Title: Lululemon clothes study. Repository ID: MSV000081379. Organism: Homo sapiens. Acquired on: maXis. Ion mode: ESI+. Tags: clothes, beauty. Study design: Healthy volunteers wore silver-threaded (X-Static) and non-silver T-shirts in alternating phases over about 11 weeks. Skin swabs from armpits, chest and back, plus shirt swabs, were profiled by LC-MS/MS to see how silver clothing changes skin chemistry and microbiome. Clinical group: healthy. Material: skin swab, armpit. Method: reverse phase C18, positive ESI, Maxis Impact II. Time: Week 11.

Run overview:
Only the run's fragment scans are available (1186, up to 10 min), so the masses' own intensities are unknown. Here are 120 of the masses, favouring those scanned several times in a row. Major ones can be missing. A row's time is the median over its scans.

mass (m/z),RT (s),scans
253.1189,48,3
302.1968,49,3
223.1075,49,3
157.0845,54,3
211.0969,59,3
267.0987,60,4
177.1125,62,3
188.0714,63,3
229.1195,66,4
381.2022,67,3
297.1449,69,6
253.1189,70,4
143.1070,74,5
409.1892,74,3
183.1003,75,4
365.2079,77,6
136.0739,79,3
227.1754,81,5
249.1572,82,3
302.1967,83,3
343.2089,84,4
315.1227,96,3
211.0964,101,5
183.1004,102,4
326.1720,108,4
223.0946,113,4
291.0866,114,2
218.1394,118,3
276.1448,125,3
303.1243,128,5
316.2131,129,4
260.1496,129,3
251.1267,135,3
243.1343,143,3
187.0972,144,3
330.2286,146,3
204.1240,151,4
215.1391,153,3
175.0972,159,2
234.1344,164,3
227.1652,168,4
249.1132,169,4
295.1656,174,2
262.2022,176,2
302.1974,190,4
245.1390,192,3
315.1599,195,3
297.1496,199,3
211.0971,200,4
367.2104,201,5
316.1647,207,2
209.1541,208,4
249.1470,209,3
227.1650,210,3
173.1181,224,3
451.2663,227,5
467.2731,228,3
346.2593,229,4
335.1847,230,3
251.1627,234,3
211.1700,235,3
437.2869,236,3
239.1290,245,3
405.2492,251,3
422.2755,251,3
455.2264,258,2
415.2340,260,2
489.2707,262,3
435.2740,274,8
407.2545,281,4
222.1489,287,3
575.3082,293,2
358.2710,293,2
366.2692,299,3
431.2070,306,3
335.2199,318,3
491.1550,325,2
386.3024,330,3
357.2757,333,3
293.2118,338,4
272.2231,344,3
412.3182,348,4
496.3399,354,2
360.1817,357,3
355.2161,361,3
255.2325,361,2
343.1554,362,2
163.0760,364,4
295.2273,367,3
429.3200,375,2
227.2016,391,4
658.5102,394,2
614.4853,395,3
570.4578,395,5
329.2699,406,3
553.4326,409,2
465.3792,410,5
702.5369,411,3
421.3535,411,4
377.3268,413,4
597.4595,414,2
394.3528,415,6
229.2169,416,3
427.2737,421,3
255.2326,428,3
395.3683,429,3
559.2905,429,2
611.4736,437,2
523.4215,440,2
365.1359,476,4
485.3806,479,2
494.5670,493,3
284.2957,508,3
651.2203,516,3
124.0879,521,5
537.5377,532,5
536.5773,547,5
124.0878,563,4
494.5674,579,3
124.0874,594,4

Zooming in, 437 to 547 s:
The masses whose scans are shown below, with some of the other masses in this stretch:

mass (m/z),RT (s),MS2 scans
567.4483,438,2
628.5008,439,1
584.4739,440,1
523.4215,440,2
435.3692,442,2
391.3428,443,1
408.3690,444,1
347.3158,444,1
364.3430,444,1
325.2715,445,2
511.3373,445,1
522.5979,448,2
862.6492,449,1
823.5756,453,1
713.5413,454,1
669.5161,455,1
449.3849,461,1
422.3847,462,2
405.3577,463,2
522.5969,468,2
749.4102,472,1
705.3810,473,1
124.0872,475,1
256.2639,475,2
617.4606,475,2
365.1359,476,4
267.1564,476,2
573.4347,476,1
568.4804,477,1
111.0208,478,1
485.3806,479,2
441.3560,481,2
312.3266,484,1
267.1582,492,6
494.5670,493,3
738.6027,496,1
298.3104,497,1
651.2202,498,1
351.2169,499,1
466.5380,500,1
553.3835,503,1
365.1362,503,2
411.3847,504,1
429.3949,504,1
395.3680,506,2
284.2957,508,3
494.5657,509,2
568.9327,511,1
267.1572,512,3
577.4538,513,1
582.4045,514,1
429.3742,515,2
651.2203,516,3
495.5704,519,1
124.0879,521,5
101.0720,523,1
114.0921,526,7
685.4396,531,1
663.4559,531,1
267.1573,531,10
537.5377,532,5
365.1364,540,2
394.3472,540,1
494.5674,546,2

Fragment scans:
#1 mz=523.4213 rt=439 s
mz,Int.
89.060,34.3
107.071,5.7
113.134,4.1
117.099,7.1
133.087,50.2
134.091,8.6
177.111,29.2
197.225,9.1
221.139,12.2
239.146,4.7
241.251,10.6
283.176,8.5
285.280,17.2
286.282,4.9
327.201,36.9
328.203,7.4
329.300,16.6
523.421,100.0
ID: Ion C28H59O8+, likely [M+H]+ of C28H58O8; structure open.
Fragment ions: 107.071 C4H11O3+ | 113.134 C8H17+ | 197.225 C14H29+ | 241.251 C16H33O+ | 283.176 C12H27O7+ | 285.280 C18H37O2+ | 327.201 C14H31O8+ | 523.421 precursor
Chance of each structure for C28H58O8 [M+H]+: CCCCCCCCCCCCCCOCCOCCOCCOCCOCCOCCOCCO (45%) | not listed (55%)

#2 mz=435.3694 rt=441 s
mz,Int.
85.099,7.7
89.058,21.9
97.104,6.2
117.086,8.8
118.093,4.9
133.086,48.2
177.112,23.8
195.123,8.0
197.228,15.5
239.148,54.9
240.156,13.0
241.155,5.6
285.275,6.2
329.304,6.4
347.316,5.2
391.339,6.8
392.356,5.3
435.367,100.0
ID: Ion C24H51O6+, likely [M+H]+ of C24H50O6; structure open.
Fragment ions: 195.123 C8H19O5+ | 197.228 C14H29+ | 239.148 C10H23O6+ | 329.304 C20H41O3+ | 347.316 C20H43O4+ (loss of C4H8O2) | 391.339 C22H47O5+ (loss of C2H4O) | 435.367 precursor
Chance of each structure for C24H50O6 [M+H]+: CCCCCCCCCCCCCCOCCOCCOCCOCCOCCO (47%) | not listed (53%)

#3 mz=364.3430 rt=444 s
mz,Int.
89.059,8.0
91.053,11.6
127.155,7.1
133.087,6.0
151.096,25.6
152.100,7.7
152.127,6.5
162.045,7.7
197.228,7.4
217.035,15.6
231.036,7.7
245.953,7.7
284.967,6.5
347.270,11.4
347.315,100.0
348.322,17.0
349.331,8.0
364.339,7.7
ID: The ion is C20H46NO4+. Another ion of the same compound would help confirm this.
Fragment ions: 91.053 C7H7+ | 151.096 C6H15O4+ | 197.228 C14H29+ | 347.315 C20H43O4+ (loss of NH3) | 364.339 precursor

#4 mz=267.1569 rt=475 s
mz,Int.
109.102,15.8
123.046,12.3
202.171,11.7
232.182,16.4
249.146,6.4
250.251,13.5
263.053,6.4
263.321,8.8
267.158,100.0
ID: Ion formula probably C15H23O4+. A better scan would help confirm this.

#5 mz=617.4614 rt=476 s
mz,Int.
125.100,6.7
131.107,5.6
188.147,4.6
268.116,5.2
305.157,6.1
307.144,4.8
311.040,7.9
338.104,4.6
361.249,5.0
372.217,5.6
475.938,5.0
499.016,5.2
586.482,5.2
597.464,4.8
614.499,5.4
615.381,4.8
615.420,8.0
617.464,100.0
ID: Ion formula probably C32H66NaO9+. Another ion of the same compound would help confirm this.

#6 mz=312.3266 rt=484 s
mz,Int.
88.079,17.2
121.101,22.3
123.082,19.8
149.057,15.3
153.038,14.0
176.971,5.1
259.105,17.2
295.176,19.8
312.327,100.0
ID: Ion formula probably C20H42NO+. A better scan would help confirm this.

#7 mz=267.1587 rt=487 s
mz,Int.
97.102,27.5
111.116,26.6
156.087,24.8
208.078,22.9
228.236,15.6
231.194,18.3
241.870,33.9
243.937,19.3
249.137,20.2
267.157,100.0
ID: Ion formula probably C15H23O4+. A better scan would help confirm this.

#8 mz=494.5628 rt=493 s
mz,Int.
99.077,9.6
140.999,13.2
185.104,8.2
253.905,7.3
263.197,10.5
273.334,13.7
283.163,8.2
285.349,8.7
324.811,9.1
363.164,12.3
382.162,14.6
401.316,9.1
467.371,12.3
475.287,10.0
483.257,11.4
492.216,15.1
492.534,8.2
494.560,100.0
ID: Ion formula probably C34H72N+. A better scan would help confirm this.

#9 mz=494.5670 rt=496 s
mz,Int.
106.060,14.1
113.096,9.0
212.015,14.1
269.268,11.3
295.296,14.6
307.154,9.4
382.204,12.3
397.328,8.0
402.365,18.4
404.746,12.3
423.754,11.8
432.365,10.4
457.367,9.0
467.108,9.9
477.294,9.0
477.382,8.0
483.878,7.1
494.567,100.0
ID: Ion formula probably C34H72N+. A better scan would help confirm this.

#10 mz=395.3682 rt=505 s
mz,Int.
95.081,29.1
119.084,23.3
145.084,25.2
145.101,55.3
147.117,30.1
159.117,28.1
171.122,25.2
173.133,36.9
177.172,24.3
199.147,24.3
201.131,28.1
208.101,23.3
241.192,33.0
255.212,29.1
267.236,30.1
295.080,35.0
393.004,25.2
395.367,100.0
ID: Ion formula probably C29H47+. A better scan would help confirm this. Much of the strong signal is not assigned to this ion.

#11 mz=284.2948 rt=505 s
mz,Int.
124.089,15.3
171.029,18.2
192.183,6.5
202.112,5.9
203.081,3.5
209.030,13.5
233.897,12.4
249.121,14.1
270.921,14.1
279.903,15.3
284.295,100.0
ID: Ion formula probably C18H38NO+.

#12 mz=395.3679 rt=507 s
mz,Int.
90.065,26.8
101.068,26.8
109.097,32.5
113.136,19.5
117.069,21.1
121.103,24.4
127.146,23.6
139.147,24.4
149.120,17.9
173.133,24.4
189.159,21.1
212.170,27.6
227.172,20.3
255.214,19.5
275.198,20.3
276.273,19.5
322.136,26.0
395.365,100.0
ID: Ion formula probably C29H47+. A better scan would help confirm this. Much of the strong signal is not assigned to this ion.

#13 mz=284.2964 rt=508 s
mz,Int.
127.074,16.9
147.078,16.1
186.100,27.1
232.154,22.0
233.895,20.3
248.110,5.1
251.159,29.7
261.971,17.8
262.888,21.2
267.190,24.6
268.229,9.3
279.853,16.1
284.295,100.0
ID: The ion is C18H38NO+. A better scan would help confirm this. Much of the strong signal is not assigned to this ion.

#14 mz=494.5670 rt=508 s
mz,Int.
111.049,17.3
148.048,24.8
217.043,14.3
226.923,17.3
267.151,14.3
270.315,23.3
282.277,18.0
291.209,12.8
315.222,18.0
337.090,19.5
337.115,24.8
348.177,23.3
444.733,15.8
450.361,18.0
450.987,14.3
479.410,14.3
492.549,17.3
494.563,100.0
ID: Ion formula probably C34H72N+. A better scan would help confirm this. Much of the strong signal is not assigned to this ion.

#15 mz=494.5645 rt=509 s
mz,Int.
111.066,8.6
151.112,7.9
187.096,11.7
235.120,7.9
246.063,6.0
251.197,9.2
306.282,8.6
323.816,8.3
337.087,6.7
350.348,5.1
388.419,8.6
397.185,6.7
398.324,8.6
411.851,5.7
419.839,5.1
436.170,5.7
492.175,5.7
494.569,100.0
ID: Ion formula probably C34H72N+. A better scan would help confirm this.

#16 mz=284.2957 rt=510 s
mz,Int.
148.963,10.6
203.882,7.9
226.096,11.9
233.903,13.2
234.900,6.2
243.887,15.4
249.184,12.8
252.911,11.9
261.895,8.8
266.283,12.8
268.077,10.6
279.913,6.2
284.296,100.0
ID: Ion formula probably C18H38NO+. A better scan would help confirm this.

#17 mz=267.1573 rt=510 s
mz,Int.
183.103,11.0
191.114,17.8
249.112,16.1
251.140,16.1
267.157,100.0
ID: The ion is C15H23O4+. A better scan would help confirm this.

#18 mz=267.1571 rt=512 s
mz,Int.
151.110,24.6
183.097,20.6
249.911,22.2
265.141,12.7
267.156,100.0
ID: The ion is C15H23O4+. A better scan would help confirm this.

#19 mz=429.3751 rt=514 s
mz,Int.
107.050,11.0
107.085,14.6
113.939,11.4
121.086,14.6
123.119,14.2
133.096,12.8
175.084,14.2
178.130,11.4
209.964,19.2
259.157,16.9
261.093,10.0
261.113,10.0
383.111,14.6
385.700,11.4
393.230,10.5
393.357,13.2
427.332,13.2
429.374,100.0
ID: Ion formula probably C29H49O2+. A better scan would help confirm this. Much of the strong signal is not assigned to this ion.

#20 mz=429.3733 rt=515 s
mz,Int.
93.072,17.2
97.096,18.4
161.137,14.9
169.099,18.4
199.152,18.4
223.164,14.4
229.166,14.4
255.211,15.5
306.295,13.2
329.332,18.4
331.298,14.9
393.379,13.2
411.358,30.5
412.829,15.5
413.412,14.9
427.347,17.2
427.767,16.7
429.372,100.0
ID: Ion formula probably C29H49O2+. Much of the strong signal is not assigned to this ion.

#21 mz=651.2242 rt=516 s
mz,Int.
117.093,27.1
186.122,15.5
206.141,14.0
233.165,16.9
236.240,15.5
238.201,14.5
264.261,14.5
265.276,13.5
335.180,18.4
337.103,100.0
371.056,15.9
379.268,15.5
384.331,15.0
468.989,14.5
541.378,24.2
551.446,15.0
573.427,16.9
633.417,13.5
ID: Not annotated.

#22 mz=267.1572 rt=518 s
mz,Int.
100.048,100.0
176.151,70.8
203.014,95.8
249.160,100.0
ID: The ion is C15H23O4+. A better scan would help confirm this.

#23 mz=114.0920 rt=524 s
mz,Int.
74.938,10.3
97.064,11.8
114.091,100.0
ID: Ion formula probably C6H12NO+.
Fragment ions: 97.064 C6H9O+ (loss of NH3) | 114.091 precursor

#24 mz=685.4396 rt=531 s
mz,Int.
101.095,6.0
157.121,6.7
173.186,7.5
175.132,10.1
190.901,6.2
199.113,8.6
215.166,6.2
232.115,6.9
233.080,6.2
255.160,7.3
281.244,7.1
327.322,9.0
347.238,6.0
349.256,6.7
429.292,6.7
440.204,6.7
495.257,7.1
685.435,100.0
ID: Ion formula probably C42H63NaO4P+. Another ion of the same compound would help confirm this.

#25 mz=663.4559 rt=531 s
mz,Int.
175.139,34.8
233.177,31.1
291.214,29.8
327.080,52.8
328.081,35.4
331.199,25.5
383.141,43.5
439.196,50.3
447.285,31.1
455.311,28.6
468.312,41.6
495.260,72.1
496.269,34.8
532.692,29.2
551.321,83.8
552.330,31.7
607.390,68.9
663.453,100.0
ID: Ion formula probably C42H64O4P+. A better scan would help confirm this.

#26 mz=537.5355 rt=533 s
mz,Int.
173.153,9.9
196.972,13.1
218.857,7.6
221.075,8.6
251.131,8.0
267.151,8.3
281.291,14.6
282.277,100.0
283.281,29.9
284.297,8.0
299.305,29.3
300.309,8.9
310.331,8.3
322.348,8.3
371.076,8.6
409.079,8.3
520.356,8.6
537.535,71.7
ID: Ion formula probably C34H69N2O2+.
Fragment ions: 173.153 C10H21O2+ | 282.277 C18H36NO+ | 284.297 C18H38NO+ | 299.305 C18H39N2O+ | 322.348 C22H44N+ | 537.535 precursor
Chance of each structure for C34H68N2O2 [M+H]+: N-[2-(hexadecanoylamino)ethyl]hexadecanamide, CCCCCCCCCCCCCCCC(=O)NCCNC(=O)CCCCCCCCCCCCCCC (20%) | 2-hexyl-N-[2-(2-hexyldecanoylamino)ethyl]decanamide, CCCCCCCCC(CCCCCC)C(=O)NCCNC(=O)C(CCCCCC)CCCCCCCC (4%) | not listed (76%)

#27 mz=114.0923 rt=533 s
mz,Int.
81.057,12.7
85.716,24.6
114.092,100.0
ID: The ion is C6H12NO+. A better scan would help confirm this.

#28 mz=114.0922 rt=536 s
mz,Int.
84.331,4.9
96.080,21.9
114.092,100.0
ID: Ion C6H12NO+, likely [M+H]+ of C6H11NO; structure open. A better scan would help confirm this.
Fragment ions: 96.080 C6H10N+ (loss of H2O) | 114.092 precursor

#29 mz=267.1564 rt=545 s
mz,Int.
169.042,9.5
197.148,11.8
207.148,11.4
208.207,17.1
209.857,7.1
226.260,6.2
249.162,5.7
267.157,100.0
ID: Ion formula probably C15H23O4+. A better scan would help confirm this.

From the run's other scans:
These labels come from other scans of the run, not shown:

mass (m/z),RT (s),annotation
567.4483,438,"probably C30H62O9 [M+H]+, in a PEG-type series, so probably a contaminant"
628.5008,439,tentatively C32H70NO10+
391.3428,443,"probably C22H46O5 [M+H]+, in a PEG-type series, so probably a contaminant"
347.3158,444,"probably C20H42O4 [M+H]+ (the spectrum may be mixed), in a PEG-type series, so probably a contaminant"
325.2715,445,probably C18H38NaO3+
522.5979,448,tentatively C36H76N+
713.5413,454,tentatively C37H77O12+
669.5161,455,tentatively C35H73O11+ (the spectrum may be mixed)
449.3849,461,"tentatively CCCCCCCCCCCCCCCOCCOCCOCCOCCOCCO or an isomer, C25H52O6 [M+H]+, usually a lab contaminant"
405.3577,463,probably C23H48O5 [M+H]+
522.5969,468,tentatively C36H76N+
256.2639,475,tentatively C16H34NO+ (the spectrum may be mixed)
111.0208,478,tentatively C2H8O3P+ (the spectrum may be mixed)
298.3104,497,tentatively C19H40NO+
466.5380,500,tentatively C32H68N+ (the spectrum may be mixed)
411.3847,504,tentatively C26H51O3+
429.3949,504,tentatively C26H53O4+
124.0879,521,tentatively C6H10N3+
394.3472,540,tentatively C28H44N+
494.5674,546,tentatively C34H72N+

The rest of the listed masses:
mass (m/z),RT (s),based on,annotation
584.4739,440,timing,"probably [M+NH4]+ of the molecule that gives 567.4483 (C30H62O9), in a PEG-type series, so probably a contaminant"
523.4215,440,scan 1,"probably C28H58O8 [M+H]+, in a PEG-type series, so probably a contaminant"
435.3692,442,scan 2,"probably C24H50O6 [M+H]+, in a PEG-type series, so probably a contaminant"
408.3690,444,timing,"probably [M+NH4]+ of the molecule that gives 391.3428 (C22H46O5), in a PEG-type series, so probably a contaminant"
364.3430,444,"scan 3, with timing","probably [M+NH4]+ of the molecule that gives 347.3158 (C20H42O4), in a PEG-type series, so probably a contaminant"
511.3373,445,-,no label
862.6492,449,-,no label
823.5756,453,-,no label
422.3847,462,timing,probably [M+NH4]+ of the molecule that gives 405.3577 (C23H48O5)
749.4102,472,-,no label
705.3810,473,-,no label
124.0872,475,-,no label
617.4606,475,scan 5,"tentatively C32H66NaO9+, in a PEG-type series, so probably a contaminant"
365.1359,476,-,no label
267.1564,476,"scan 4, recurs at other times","tentatively C15H23O4+ (perhaps background, or a peak's tail)"
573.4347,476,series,"probably a PEG-type polymer or detergent, in a series with steps of C2H4O"
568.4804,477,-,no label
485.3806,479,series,"probably a PEG-type polymer or detergent, in a series with steps of C2H4O"
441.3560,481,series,"probably a PEG-type polymer or detergent, in a series with steps of C2H4O"
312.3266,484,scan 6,tentatively C20H42NO+
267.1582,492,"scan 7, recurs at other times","tentatively C15H23O4+ (perhaps background, or a peak's tail)"
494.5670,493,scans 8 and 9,tentatively C34H72N+
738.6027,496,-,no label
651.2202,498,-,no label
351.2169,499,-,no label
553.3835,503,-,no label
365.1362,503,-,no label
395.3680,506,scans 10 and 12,tentatively C29H47+ (the spectrum may be mixed)
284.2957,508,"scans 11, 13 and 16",tentatively C18H38NO+
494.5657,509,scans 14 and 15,tentatively C34H72N+ (the spectrum may be mixed)
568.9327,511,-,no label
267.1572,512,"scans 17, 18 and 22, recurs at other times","probably C15H23O4+ (perhaps background, or a peak's tail)"
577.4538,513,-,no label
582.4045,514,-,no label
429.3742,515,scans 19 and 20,tentatively C29H49O2+ (the spectrum may be mixed)
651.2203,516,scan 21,no label
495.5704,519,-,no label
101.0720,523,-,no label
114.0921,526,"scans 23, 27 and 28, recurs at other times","probably C6H11NO [M+H]+ (perhaps background, or a peak's tail)"
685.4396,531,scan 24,tentatively C42H63NaO4P+
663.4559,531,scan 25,tentatively C42H64O4P+
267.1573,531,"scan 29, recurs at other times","tentatively C15H23O4+ (perhaps background, or a peak's tail)"
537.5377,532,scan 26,tentatively C34H69N2O2+
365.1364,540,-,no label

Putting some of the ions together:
- At 438 s, 2 masses probably come from one molecule, C30H62O9, in a PEG-type series, so probably a contaminant: 567.4483 [M+H]+ and 584.4739 [M+NH4]+.
- At 443 s, 2 masses probably come from one molecule, C22H46O5, in a PEG-type series, so probably a contaminant: 391.3428 [M+H]+ and 408.3690 [M+NH4]+.
- At 444 s, 2 masses probably come from one molecule, C20H42O4, in a PEG-type series, so probably a contaminant: 347.3158 [M+H]+ and 364.3430 [M+NH4]+.
- At 463 s, 2 masses probably come from one molecule, C23H48O5: 405.3577 [M+H]+ and 422.3847 [M+NH4]+.